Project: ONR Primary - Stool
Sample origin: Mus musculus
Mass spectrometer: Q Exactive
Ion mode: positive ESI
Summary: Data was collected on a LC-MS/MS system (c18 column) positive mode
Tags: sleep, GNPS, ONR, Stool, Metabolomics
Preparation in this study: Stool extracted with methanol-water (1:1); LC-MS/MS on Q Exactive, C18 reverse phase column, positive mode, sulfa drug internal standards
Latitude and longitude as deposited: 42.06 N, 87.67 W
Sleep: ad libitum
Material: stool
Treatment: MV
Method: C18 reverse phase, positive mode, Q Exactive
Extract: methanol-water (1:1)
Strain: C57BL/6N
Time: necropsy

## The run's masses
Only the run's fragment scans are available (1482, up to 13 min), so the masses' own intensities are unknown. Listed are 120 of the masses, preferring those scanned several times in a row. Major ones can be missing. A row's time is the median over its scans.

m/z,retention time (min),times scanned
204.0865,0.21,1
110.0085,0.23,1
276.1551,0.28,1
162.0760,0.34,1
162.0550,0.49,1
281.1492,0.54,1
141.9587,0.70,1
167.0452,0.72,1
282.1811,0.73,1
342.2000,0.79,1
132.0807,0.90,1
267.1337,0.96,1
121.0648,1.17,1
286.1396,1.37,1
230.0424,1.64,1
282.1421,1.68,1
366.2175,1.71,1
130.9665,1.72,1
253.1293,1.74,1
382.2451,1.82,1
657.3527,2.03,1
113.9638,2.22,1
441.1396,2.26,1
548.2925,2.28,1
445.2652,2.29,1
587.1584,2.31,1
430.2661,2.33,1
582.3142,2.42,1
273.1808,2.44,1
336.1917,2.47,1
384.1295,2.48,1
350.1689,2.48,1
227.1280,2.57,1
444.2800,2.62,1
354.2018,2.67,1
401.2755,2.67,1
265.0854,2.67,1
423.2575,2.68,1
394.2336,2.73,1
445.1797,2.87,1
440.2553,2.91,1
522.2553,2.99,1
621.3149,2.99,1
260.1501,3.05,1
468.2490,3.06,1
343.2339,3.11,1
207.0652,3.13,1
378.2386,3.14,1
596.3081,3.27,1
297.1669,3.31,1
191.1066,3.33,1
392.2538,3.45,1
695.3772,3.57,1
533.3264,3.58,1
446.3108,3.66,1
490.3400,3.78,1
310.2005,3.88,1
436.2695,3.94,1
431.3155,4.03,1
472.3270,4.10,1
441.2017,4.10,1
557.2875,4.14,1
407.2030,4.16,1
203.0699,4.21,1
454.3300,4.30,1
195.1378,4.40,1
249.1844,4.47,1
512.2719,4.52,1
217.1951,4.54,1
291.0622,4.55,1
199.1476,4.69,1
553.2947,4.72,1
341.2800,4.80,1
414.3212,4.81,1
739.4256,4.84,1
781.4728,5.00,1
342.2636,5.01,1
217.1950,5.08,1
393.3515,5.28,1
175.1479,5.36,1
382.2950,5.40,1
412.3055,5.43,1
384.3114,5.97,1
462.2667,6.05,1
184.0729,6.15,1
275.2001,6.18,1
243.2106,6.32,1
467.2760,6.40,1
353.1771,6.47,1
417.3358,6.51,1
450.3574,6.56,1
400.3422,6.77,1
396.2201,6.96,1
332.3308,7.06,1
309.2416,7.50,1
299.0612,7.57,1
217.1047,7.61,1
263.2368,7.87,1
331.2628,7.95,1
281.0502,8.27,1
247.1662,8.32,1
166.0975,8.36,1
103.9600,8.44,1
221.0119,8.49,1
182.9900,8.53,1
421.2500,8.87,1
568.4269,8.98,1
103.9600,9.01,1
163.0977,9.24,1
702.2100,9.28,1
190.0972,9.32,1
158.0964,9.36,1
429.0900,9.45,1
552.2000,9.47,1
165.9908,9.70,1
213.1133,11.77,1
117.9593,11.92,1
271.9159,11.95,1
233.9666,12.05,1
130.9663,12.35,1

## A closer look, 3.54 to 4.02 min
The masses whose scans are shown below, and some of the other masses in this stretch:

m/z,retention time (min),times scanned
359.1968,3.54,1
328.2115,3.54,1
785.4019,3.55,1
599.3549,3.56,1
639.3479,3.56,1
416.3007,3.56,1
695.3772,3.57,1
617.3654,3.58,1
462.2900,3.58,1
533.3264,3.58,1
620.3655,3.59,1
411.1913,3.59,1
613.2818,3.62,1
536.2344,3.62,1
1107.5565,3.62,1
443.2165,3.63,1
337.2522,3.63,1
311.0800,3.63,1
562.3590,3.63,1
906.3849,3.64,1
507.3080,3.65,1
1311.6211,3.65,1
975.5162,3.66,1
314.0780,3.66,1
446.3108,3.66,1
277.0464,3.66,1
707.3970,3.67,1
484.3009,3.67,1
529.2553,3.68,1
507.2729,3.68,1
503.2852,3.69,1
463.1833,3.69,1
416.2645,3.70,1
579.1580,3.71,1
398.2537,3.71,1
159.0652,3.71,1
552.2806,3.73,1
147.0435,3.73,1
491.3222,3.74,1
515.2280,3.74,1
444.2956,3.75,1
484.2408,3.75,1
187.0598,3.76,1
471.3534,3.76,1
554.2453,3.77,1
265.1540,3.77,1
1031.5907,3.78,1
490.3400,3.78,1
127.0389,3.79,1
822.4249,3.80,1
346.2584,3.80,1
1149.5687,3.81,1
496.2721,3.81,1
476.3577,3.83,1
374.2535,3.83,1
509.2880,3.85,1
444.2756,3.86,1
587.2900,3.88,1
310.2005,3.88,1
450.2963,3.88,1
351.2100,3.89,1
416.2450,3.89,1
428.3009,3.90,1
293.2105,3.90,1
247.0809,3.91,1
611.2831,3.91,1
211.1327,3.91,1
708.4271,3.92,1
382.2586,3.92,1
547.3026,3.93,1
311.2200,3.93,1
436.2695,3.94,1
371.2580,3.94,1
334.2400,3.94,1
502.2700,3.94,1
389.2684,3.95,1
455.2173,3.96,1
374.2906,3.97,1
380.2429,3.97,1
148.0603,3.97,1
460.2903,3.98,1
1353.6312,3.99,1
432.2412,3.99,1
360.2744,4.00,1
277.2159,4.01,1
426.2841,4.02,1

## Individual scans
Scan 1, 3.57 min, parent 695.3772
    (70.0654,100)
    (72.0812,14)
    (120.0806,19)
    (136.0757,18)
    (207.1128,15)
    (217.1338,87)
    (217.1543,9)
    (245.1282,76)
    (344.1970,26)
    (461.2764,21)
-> C36H51N6O8+; most likely C36H50N6O8 as [M+H]+. No structure assigned. (p = 0.98). Likely class: Polypeptides.
Chance of each structure for C36H50N6O8 [M+H]+: CC(NC(=O)C(N)Cc1ccc(O)cc1)C(=O)N1CCCC1C(=O)NC(Cc1ccccc1)C(=O)NC(C(=O)NC(C(=O)O)C(C)C)C(C)C (in silico): 23% | something else: 77%
Assigned peaks: 70.0654 C4H8N+ | 72.0812 C4H10N+ | 120.0806 C8H10N+ | 136.0757 C8H10NO+ | 207.1128 C11H15N2O2+ | 217.1338 C13H17N2O+ | 217.1543 C10H21N2O3+ | 245.1282 C14H17N2O2+ | 344.1970 C19H26N3O3+ | 461.2764 C24H37N4O5+

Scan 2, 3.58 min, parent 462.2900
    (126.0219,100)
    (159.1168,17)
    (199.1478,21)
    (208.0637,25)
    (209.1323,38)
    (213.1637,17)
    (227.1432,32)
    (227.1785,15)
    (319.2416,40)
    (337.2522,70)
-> Best ion formula, uncertain: C23H44NO6S+. This scan alone may not settle the call. (p = 0.63).
Assigned peaks: 126.0219 C2H8NO3S+ | 159.1168 C12H15+ | 199.1478 C15H19+ | 208.0637 C7H14NO4S+ | 209.1323 C16H17+ | 213.1637 C16H21+ | 227.1432 C16H19O+ | 227.1785 C17H23+

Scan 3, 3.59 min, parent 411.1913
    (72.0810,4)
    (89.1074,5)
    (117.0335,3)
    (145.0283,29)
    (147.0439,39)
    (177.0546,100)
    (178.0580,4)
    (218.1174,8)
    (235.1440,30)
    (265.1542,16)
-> Likely COc1cc(C=CC(=O)NCCCCNC(=O)C=Cc2ccc(O)cc2)ccc1O (C23H26N2O5, [M+H]+). (p = 0.73). Likely class: Cinnamic acids and derivatives.
Chance of each structure for C23H26N2O5 [M+H]+: COc1cc(C=CC(=O)NCCCCNC(=O)C=Cc2ccc(O)cc2)ccc1O: 73% | Coumaroyl feruloylputrescine, COc1cc(C=CC(=O)N(CCCCN)C(=O)C=Cc2ccc(O)cc2)ccc1O: 4% | something else: 23%
Assigned peaks: 72.0810 C4H10N+ | 89.1074 C4H13N2+ | 145.0283 C9H5O2+ | 147.0439 C9H7O2+ coumaroyl acylium | 177.0546 C10H9O3+ feruloyl acylium | 218.1174 C13H16NO2+ (piece *CCCCNC(=O)C=Cc1ccc(O)cc1) | 235.1440 C13H19N2O2+ (piece *NCCCCNC(=O)C=Cc1ccc(O)cc1) | 265.1542 C14H21N2O3+ (C9H6O2 lost)

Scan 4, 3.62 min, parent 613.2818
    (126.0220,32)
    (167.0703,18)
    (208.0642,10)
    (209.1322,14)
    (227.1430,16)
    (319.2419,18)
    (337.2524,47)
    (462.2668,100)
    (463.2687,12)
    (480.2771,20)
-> Ion formula C26H49N2O10S2+; adduct and structure open. (p = 0.99). Likely class: Steroids and steroid derivatives.
Assigned peaks: 126.0220 C2H8NO3S+ | 167.0703 C9H11O3+ | 208.0642 C7H14NO4S+ | 227.1430 C16H19O+

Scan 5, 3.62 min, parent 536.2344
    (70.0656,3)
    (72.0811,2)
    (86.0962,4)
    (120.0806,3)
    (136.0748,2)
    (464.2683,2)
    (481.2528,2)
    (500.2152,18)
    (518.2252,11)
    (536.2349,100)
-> Best ion formula, uncertain: C24H34N5O9+. (p = 0.54).
Assigned peaks: 70.0656 C4H8N+ | 72.0811 C4H10N+ | 86.0962 C5H12N+ | 120.0806 C8H10N+ | 136.0748 C8H10NO+ | 500.2152 C24H30N5O7+ (2 H2O lost) | 518.2252 C24H32N5O8+ (H2O lost) | 536.2349 C24H34N5O9+ precursor

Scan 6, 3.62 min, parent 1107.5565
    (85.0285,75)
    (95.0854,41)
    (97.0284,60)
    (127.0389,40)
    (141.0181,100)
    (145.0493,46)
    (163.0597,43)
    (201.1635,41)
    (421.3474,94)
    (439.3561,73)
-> [M+H]+ of C53H86O24; a weak lead is CC1(C)CC2C3=CCC4C5(C)CCC(OC6OC(C(=O)O)C(O)C(O)C6OC6OC(CO)C(O)C(O)C6OC6OC(CO)C(O)C(O)C6O)C(C)(CO)C5CCC4(C)C3(C)CCC2(C)C(OC2OCC(O)C(O)C2O)C1O or something close to it. (p = 0.53). Likely class: Prenol lipids.
Assigned peaks: 85.0285 C4H5O2+ | 95.0854 C7H11+ | 97.0284 C5H5O2+ | 127.0389 C6H7O3+ | 141.0181 C6H5O4+ | 145.0493 C6H9O4+ | 163.0597 C6H11O5+ | 201.1635 C15H21+ | 421.3474 C30H45O+ | 439.3561 C30H47O2+

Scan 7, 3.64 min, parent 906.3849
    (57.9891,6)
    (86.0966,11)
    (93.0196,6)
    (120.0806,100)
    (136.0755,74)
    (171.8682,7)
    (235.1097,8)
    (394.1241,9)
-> By mass alone: 136.0755 C8H10NO+, 120.0806 C8H10N+, 86.0966 C5H12N+.

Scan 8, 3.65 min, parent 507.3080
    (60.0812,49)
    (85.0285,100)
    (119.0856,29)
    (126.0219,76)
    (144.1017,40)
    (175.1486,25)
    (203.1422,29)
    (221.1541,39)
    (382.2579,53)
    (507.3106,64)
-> By mass alone: 144.1017 C7H14NO2+, 119.0856 C9H11+, 85.0285 C4H5O2+, 60.0812 C3H10N+.

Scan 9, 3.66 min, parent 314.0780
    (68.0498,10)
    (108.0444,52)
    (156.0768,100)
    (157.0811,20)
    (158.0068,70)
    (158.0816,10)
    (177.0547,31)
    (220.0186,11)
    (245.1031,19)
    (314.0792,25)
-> By mass alone: 158.0816 C7H12NO3+, 156.0768 C6H10N3O2+, 108.0444 C6H6NO+, 68.0498 C4H6N+.

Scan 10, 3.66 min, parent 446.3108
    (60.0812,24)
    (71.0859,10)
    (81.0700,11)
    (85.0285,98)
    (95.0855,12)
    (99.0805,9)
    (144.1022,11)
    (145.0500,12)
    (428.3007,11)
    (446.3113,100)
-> Likely the lipid CAR 16:1;O3 (C23H43NO7, [M+H]+). (p = 0.86).
Assigned peaks: 60.0812 C3H10N+ | 71.0859 C5H11+ | 81.0700 C6H9+ | 85.0285 C4H5O2+ | 95.0855 C7H11+ | 99.0805 C6H11O+ | 144.1022 C7H14NO2+ | 145.0500 C6H9O4+ | 428.3007 C23H42NO6+ (H2O lost) | 446.3113 C23H44NO7+ precursor

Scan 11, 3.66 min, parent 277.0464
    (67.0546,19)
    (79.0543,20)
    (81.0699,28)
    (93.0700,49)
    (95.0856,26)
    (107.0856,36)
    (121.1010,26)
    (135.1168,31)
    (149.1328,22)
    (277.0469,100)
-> By mass alone: 121.1010 C9H13+, 107.0856 C8H11+, 95.0856 C7H11+, 93.0700 C7H9+, 81.0699 C6H9+, 79.0543 C6H7+, 67.0546 C5H7+.

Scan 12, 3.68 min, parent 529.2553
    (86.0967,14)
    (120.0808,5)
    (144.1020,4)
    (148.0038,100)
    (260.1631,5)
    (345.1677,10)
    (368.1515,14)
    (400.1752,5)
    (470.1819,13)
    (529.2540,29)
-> C23H42N2NaO8S+; most likely C23H42N2O8S as [M+Na]+. No structure assigned. This ion alone may not settle the call. (p = 0.72).
Assigned peaks: 86.0967 C5H12N+ | 120.0808 C8H10N+ | 260.1631 C14H23NNaO2+ | 368.1515 C16H27NNaO5S+ (C7H15NO3 lost) | 400.1752 C17H31NNaO6S+ (C6H11NO2 lost) | 470.1819 C20H33NNaO8S+ (C3H9N lost) | 529.2540 C23H42N2NaO8S+ precursor

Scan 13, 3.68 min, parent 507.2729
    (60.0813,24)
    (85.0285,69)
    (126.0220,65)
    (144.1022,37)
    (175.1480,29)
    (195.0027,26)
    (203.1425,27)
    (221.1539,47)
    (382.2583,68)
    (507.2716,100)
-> Comes out with scan 12, and together they fit one molecule, C23H42N2O8S, as [M+Na]+ there and [M+H]+ here. That would make the ion C23H43N2O8S+.
Chance of each structure for C23H42N2O8S [M+H]+: C[N+](C)(C)CC(CC(=O)[O-])OC(=O)CCCCCCCC=CCCCC(=O)NCCS(=O)(=O)O (in silico): 11% | something else: 89%
Assigned peaks: 60.0813 C3H10N+ | 85.0285 C4H5O2+ | 126.0220 C2H8NO3S+ | 144.1022 C7H14NO2+ | 175.1480 C13H19+ | 203.1425 C14H19O+ | 221.1539 C14H21O2+ | 382.2583 C21H36NO5+ (C2H7NO3S lost) | 507.2716 C23H43N2O8S+ precursor

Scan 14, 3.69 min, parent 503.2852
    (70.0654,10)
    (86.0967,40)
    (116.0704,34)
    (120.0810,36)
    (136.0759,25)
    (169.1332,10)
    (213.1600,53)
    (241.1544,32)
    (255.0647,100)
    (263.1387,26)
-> C26H39N4O6+; most likely C26H38N4O6 as [M+H]+. No structure assigned. This scan alone may not settle the call. (p = 0.87).
Assigned peaks: 70.0654 C4H8N+ | 86.0967 C5H12N+ | 116.0704 C5H10NO2+ | 120.0810 C8H10N+ | 136.0759 C8H10NO+ | 169.1332 C9H17N2O+ | 213.1600 C11H21N2O2+ | 241.1544 C12H21N2O3+ | 255.0647 C15H11O4+ | 263.1387 C14H19N2O3+

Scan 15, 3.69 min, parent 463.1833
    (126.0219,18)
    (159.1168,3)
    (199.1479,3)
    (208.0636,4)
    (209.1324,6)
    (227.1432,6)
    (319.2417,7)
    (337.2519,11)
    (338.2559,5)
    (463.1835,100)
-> Likely Diferuloyl putrescine, COc1cc(C=CC(=O)NCCCCNC(=O)C=Cc2ccc(O)c(OC)c2)ccc1O (C24H28N2O6, [M+Na]+). (p = 0.86). Likely class: Cinnamic acids and derivatives. This ion alone may not settle the call.
Assigned peaks: 159.1168 C12H15+ | 199.1479 C15H19+ | 208.0636 C13H8N2O+• | 209.1324 C16H17+ | 227.1432 C16H19O+ | 463.1835 C24H28N2NaO6+ precursor

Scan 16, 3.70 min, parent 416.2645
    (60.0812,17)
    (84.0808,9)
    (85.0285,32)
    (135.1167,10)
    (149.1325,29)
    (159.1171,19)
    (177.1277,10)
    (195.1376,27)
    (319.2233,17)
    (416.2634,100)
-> Best ion formula, uncertain: C21H38NO7+. This ion alone may not settle the call. (p = 0.89).
Assigned peaks: 60.0812 C3H10N+ | 84.0808 C5H10N+ | 85.0285 C4H5O2+ | 135.1167 C10H15+ | 149.1325 C11H17+ | 159.1171 C12H15+ | 177.1277 C12H17O+ | 195.1376 C12H19O2+ | 416.2634 C21H38NO7+ precursor

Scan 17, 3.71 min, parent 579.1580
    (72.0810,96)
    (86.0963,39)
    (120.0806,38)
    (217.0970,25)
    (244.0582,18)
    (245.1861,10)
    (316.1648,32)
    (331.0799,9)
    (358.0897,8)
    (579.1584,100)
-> By mass alone: 120.0806 C8H10N+, 86.0963 C5H12N+, 72.0810 C4H10N+.

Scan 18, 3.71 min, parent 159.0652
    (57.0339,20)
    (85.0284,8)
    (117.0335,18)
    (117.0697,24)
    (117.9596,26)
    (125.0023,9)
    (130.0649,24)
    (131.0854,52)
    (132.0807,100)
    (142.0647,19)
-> Best ion formula, uncertain: C7H11O4+. This scan alone may not settle the call.

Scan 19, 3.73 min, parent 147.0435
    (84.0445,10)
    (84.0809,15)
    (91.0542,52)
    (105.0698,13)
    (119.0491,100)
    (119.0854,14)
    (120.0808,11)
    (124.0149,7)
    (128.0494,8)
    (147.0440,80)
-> Neutral losses: CO to 119.0491. By mass alone: 91.0542 C7H7+, 84.0809 C5H10N+, 84.0445 C4H6NO+.

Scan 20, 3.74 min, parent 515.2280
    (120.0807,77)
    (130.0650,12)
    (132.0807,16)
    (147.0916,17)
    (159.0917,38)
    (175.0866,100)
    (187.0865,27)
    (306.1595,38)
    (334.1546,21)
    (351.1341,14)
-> [M+H]+ of C29H30N4O5; probably NC(Cc1ccccc1)C(=O)NC(Cc1c[nH]c2ccccc12)C(=O)NC(Cc1ccc(O)cc1)C(=O)O or a near isomer. (p = 0.78).
Assigned peaks: 120.0807 C8H10N+ | 130.0650 C9H8N+ | 132.0807 C9H10N+ | 147.0916 C9H11N2+ | 159.0917 C10H11N2+ | 175.0866 C10H11N2O+ | 187.0865 C11H11N2O+ | 306.1595 C19H20N3O+ | 334.1546 C20H20N3O2+ (C9H11NO3 lost) | 351.1341 C20H19N2O4+ (C9H12N2O lost)

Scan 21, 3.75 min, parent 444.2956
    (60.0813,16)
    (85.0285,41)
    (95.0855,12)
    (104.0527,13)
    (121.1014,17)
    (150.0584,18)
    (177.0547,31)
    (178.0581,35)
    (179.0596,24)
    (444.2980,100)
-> C23H42NO7+; most likely C23H41NO7 as [M+H]+. No structure assigned. This scan alone may not settle the call. (p = 0.87).
Assigned peaks: 60.0813 C3H10N+ | 85.0285 C4H5O2+ | 95.0855 C7H11+ | 121.1014 C9H13+ | 177.0547 C10H9O3+ | 444.2980 C23H42NO7+ precursor

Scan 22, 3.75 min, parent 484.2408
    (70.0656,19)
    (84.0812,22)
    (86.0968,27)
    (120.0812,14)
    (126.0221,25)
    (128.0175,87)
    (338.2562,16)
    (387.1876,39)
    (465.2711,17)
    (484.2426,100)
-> By mass alone: 120.0812 C8H10N+, 86.0968 C5H12N+, 84.0812 C5H10N+, 70.0656 C4H8N+.

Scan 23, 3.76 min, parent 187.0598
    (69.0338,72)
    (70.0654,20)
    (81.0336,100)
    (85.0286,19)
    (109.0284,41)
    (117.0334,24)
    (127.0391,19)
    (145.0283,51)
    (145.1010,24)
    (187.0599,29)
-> Neutral losses: C2H4O2 to 127.0391. By mass alone: 127.0391 C6H7O3+, 109.0284 C6H5O2+, 85.0286 C4H5O2+, 81.0336 C5H5O+, 69.0338 C4H5O+.

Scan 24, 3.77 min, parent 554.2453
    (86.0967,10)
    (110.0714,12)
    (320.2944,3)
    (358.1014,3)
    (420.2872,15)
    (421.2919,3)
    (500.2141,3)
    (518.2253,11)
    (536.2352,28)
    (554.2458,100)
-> Neutral losses: H2O to 536.2352, 2 H2O to 518.2253, 3 H2O to 500.2141. By mass alone: 110.0714 C5H8N3+, 86.0967 C5H12N+.

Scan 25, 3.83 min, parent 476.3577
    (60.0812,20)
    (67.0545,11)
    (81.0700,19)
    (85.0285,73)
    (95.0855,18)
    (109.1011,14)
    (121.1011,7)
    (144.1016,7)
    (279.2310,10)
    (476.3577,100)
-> Tentatively the lipid CAR 18:0;O3 (C25H49NO7, [M+H]+). (p = 0.82).
Assigned peaks: 60.0812 C3H10N+ | 67.0545 C5H7+ | 81.0700 C6H9+ | 85.0285 C4H5O2+ | 95.0855 C7H11+ | 109.1011 C8H13+ | 121.1011 C9H13+ | 144.1016 C7H14NO2+ | 476.3577 C25H50NO7+ precursor

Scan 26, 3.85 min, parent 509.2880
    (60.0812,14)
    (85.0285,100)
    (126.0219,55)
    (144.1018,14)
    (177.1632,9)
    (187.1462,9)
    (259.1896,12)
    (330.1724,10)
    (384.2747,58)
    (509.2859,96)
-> By mass alone: 144.1018 C7H14NO2+, 85.0285 C4H5O2+, 60.0812 C3H10N+.

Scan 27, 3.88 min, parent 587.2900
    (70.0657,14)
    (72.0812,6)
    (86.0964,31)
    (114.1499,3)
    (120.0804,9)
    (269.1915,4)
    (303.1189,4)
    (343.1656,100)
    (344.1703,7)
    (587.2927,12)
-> By mass alone: 120.0804 C8H10N+, 86.0964 C5H12N+, 72.0812 C4H10N+, 70.0657 C4H8N+.

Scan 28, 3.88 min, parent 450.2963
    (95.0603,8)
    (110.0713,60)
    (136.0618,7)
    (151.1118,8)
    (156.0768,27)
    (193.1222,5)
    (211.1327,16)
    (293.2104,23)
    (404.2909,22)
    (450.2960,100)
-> C24H40N3O5+; most likely C24H39N3O5 as [M+H]+. No structure assigned. (p = 0.74). Likely class: Carboxylic acids and derivatives.
Assigned peaks: 95.0603 C5H7N2+ | 110.0713 C5H8N3+ | 151.1118 C10H15O+ | 156.0768 C6H10N3O2+ | 193.1222 C12H17O2+ | 211.1327 C12H19O3+ | 293.2104 C18H29O3+ (C6H11N3O2 lost) | 404.2909 C23H38N3O3+ (CH2O2 lost) | 450.2960 C24H40N3O5+ precursor

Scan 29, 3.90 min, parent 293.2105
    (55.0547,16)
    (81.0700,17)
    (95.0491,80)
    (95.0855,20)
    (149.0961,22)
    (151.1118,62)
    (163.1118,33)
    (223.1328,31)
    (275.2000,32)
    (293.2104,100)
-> Ion formula C18H29O3+; adduct and structure open. (p = 1.00).
Assigned peaks: 55.0547 C4H7+ | 81.0700 C6H9+ | 95.0491 C6H7O+ (C12H22O2 lost) | 95.0855 C7H11+ (C11H18O3 lost) | 149.0961 C10H13O+ (C8H16O2 lost) | 151.1118 C10H15O+ (C8H14O2 lost) | 163.1118 C11H15O+ (C7H14O2 lost) | 223.1328 C13H19O3+ (C5H10 lost) | 275.2000 C18H27O2+ (H2O lost) | 293.2104 C18H29O3+ precursor

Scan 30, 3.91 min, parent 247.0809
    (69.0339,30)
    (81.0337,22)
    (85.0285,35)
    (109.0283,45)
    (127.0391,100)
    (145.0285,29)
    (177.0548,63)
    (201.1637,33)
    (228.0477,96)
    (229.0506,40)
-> Best ion formula, uncertain: C10H15O7+.

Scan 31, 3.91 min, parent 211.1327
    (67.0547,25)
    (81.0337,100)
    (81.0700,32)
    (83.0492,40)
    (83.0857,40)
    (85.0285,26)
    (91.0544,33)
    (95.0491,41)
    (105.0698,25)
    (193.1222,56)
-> Ion formula C12H19O3+; adduct and structure open. (p = 1.00).
Assigned peaks: 67.0547 C5H7+ (C7H12O3 lost) | 81.0337 C5H5O+ (C7H14O2 lost) | 81.0700 C6H9+ (C6H10O3 lost) | 83.0492 C5H7O+ (C7H12O2 lost) | 83.0857 C6H11+ (C6H8O3 lost) | 85.0285 C4H5O2+ (C8H14O lost) | 91.0544 C7H7+ (C5H12O3 lost) | 95.0491 C6H7O+ (C6H12O2 lost) | 105.0698 C8H9+ (C4H10O3 lost) | 193.1222 C12H17O2+ (H2O lost)

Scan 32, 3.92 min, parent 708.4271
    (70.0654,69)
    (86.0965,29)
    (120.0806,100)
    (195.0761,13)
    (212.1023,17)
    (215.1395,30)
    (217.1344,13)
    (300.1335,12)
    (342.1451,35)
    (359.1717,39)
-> By mass alone: 120.0806 C8H10N+, 86.0965 C5H12N+, 70.0654 C4H8N+.

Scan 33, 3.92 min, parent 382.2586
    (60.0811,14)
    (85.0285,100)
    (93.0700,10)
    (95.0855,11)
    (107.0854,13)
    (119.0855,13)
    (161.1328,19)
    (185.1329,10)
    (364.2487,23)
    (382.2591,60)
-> Fragments are those of a acylcarnitine. Mass fits CAR 14:3;O, C21H35NO5, as [M+H]+. Only the carbons, unsaturation and extra oxygens of the chain are known.
Assigned peaks: 60.0811 C3H10N+ | 85.0285 C4H5O2+ | 93.0700 C7H9+ | 95.0855 C7H11+ | 107.0854 C8H11+ | 119.0855 C9H11+ | 161.1328 C12H17+ | 185.1329 C14H17+ | 364.2487 C21H34NO4+ (H2O lost) | 382.2591 C21H36NO5+ precursor

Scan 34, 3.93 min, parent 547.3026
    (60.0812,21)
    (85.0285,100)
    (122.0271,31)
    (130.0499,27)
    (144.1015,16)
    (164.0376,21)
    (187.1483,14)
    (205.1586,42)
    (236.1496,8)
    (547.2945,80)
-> By mass alone: 144.1015 C7H14NO2+, 130.0499 C5H8NO3+, 85.0285 C4H5O2+, 60.0812 C3H10N+.

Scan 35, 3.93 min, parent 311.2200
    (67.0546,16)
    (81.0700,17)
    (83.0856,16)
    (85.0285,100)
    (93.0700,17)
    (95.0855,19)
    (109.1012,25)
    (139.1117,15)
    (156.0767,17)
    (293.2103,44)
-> Ion formula C18H31O4+; adduct and structure open. (p = 0.99).
Assigned peaks: 67.0546 C5H7+ | 81.0700 C6H9+ | 83.0856 C6H11+ | 85.0285 C4H5O2+ | 93.0700 C7H9+ | 95.0855 C7H11+ | 109.1012 C8H13+ | 139.1117 C9H15O+ (C9H16O3 lost) | 293.2103 C18H29O3+ (H2O lost)

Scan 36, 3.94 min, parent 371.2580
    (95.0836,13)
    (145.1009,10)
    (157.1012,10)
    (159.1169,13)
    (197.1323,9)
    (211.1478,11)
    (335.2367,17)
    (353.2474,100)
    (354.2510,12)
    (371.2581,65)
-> Ion formula C24H35O3+; adduct and structure open. (p = 1.00). Likely class: Steroids and steroid derivatives.
Assigned peaks: 145.1009 C11H13+ | 157.1012 C12H13+ | 159.1169 C12H15+ | 197.1323 C15H17+ (C9H18O3 lost) | 211.1478 C16H19+ (C8H16O3 lost) | 335.2367 C24H31O+ (2 H2O lost) | 353.2474 C24H33O2+ (H2O lost) | 371.2581 C24H35O3+ precursor

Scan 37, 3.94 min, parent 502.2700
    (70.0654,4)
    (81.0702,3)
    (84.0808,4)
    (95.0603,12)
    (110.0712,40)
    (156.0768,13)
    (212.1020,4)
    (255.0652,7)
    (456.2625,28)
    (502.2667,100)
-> By mass alone: 156.0768 C6H10N3O2+, 110.0712 C5H8N3+, 95.0603 C5H7N2+, 84.0808 C5H10N+, 81.0702 C6H9+, 70.0654 C4H8N+.

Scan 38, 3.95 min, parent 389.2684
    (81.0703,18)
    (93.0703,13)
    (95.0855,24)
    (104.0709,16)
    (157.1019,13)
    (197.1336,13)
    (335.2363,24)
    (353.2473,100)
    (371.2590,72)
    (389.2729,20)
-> Ion formula C24H37O4+; adduct and structure open. (p = 1.00).
Assigned peaks: 81.0703 C6H9+ | 93.0703 C7H9+ | 95.0855 C7H11+ | 157.1019 C12H13+ | 335.2363 C24H31O+ (3 H2O lost) | 353.2473 C24H33O2+ (2 H2O lost) | 371.2590 C24H35O3+ (H2O lost) | 389.2729 C24H37O4+ precursor

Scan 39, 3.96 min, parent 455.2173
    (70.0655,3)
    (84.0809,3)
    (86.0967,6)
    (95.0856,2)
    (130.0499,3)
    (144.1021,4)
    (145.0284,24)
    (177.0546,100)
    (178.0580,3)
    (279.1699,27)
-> C25H31N2O6+; most likely C25H30N2O6 as [M+H]+. No structure assigned. (p = 0.98). Likely class: Cinnamic acids and derivatives.
Chance of each structure for C25H30N2O6 [M+H]+: COc1cc(C=CC(=O)NCCCCCNC(=O)C=Cc2ccc(O)c(OC)c2)ccc1O (in silico): 21% | something else: 79%
Assigned peaks: 86.0967 C5H12N+ | 145.0284 C9H5O2+ | 177.0546 C10H9O3+ | 279.1699 C15H23N2O3+ (C10H8O3 lost)

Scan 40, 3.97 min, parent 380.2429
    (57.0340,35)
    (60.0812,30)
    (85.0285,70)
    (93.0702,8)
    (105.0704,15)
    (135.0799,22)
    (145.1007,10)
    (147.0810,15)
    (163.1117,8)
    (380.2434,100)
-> Fragments are those of a acylcarnitine. Mass fits CAR 14:4;O, C21H33NO5, as [M+H]+.
Assigned peaks: 57.0340 C3H5O+ | 60.0812 C3H10N+ | 85.0285 C4H5O2+ | 93.0702 C7H9+ | 105.0704 C8H9+ | 135.0799 C9H11O+ | 145.1007 C11H13+ | 147.0810 C10H11O+ | 163.1117 C11H15O+ | 380.2434 C21H34NO5+ precursor

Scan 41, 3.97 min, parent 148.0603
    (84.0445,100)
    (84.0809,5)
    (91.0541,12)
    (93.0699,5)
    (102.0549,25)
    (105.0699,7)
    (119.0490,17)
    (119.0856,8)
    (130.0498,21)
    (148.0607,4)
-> [M+H]+ of C5H9NO4: glutamic acid, NC(CCC(=O)O)C(=O)O. (p = 0.91). Likely class: Carboxylic acids and derivatives.
Chance of each structure for C5H9NO4 [M+H]+: glutamic acid, NC(CCC(=O)O)C(=O)O: 91% | something else: 9%
Assigned peaks: 84.0445 C4H6NO+ (CH2O2 + H2O lost) | 102.0549 C4H8NO2+ (CH2O2 lost) | 130.0498 C5H8NO3+ (H2O lost) | 148.0607 C5H10NO4+ precursor

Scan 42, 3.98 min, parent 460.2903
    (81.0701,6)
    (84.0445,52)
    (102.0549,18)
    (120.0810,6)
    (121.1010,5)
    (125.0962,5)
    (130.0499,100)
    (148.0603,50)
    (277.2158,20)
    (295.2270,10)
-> C23H42NO8+; most likely C23H41NO8 as [M+H]+. No structure assigned. (p = 0.95). Likely class: Carboxylic acids and derivatives.
Assigned peaks: 81.0701 C6H9+ | 84.0445 C4H6NO+ | 102.0549 C4H8NO2+ | 120.0810 C8H10N+ | 121.1010 C9H13+ | 125.0962 C8H13O+ | 130.0499 C5H8NO3+ | 148.0603 C5H10NO4+ | 277.2158 C18H29O2+ (C5H13NO6 lost) | 295.2270 C18H31O3+ (C5H11NO5 lost)

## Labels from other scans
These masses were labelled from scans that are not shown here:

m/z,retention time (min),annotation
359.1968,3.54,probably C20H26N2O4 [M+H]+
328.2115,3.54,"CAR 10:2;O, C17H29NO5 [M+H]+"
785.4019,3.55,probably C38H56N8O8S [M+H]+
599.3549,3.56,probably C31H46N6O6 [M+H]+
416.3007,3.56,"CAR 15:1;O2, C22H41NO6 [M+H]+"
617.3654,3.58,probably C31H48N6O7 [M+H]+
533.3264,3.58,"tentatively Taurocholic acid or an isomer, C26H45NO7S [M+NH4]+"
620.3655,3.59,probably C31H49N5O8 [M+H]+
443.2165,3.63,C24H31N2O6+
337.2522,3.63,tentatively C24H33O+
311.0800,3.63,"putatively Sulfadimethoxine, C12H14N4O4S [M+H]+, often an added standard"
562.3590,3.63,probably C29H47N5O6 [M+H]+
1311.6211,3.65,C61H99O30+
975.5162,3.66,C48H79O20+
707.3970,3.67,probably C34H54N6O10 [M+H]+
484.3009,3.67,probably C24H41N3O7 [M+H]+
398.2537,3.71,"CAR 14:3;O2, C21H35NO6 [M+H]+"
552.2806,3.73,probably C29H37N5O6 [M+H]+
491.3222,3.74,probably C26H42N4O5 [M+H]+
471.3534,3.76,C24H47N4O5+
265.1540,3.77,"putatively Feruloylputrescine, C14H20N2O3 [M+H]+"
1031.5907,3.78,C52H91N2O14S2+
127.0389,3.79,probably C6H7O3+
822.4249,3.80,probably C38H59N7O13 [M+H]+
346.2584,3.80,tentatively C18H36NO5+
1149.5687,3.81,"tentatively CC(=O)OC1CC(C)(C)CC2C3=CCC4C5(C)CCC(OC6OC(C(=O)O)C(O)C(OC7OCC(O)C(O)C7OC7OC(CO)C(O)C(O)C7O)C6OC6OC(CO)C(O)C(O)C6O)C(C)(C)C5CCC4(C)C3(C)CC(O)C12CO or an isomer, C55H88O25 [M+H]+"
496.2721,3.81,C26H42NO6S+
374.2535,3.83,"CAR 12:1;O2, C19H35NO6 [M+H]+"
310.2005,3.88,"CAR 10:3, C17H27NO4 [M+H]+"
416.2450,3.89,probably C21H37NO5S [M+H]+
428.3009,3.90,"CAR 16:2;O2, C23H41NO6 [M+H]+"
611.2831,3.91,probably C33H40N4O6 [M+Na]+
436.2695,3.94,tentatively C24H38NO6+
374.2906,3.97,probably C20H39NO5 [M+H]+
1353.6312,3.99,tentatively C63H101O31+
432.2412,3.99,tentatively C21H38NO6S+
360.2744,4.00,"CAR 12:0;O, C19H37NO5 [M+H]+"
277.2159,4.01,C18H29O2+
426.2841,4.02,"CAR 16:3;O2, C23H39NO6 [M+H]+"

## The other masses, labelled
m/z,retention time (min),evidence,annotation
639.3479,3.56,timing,probably [M+Na]+ of the molecule that gives 617.3654 (C31H48N6O7)
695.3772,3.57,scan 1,probably C36H50N6O8 [M+H]+
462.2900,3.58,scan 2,tentatively C23H44NO6S+
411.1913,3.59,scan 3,"likely COc1cc(C=CC(=O)NCCCCNC(=O)C=Cc2ccc(O)cc2)ccc1O, C23H26N2O5 [M+H]+"
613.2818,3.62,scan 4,C26H49N2O10S2+
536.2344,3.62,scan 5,tentatively C24H34N5O9+
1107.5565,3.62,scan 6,"tentatively CC1(C)CC2C3=CCC4C5(C)CCC(OC6OC(C(=O)O)C(O)C(O)C6OC6OC(CO)C(O)C(O)C6OC6OC(CO)C(O)C(O)C6O)C(C)(CO)C5CCC4(C)C3(C)CCC2(C)C(OC2OCC(O)C(O)C2O)C1O or an isomer, C53H86O24 [M+H]+"
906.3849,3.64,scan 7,unlabelled
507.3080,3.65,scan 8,unlabelled
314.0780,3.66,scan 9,unlabelled
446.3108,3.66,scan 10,"likely CAR 16:1;O3, C23H43NO7 [M+H]+"
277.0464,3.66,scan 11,unlabelled
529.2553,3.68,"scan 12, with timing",probably [M+Na]+ of the molecule that gives 507.2729 (C23H42N2O8S)
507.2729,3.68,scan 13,probably C23H42N2O8S [M+H]+
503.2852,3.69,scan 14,probably C26H38N4O6 [M+H]+
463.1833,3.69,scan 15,"likely Diferuloyl putrescine, C24H28N2O6 [M+Na]+"
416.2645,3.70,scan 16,tentatively C21H38NO7+
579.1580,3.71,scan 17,unlabelled
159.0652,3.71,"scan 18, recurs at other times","tentatively C7H11O4+ (perhaps background, or a peak's tail)"
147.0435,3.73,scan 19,unlabelled
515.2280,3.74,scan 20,"likely NC(Cc1ccccc1)C(=O)NC(Cc1c[nH]c2ccccc12)C(=O)NC(Cc1ccc(O)cc1)C(=O)O or an isomer, C29H30N4O5 [M+H]+"
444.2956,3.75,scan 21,probably C23H41NO7 [M+H]+
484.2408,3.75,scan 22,unlabelled
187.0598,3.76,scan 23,unlabelled
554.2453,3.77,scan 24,unlabelled
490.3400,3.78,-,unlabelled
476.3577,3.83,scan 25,"tentatively CAR 18:0;O3, C25H49NO7 [M+H]+"
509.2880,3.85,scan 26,unlabelled
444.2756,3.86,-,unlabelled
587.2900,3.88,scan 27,unlabelled
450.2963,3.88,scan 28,probably C24H39N3O5 [M+H]+
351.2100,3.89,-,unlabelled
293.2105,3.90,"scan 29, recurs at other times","C18H29O3+ (perhaps background, or a peak's tail)"
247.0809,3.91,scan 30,tentatively C10H15O7+
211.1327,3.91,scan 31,C12H19O3+
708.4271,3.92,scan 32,unlabelled
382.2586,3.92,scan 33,"CAR 14:3;O, C21H35NO5 [M+H]+"
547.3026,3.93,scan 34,unlabelled
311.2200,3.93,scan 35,C18H31O4+
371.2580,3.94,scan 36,C24H35O3+
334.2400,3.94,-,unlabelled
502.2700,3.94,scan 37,unlabelled
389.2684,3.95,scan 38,C24H37O4+
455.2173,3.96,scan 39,probably C25H30N2O6 [M+H]+
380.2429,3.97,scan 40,"CAR 14:4;O, C21H33NO5 [M+H]+"
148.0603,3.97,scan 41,"glutamic acid, C5H9NO4 [M+H]+"
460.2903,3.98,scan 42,probably C23H41NO8 [M+H]+

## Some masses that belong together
- At 3.58 min, 2 masses probably come from one molecule, C31H48N6O7: 617.3654 [M+H]+ and 639.3479 [M+Na]+.
- At 3.68 min, 2 masses probably come from one molecule, C23H42N2O8S: 507.2729 [M+H]+ and 529.2553 [M+Na]+.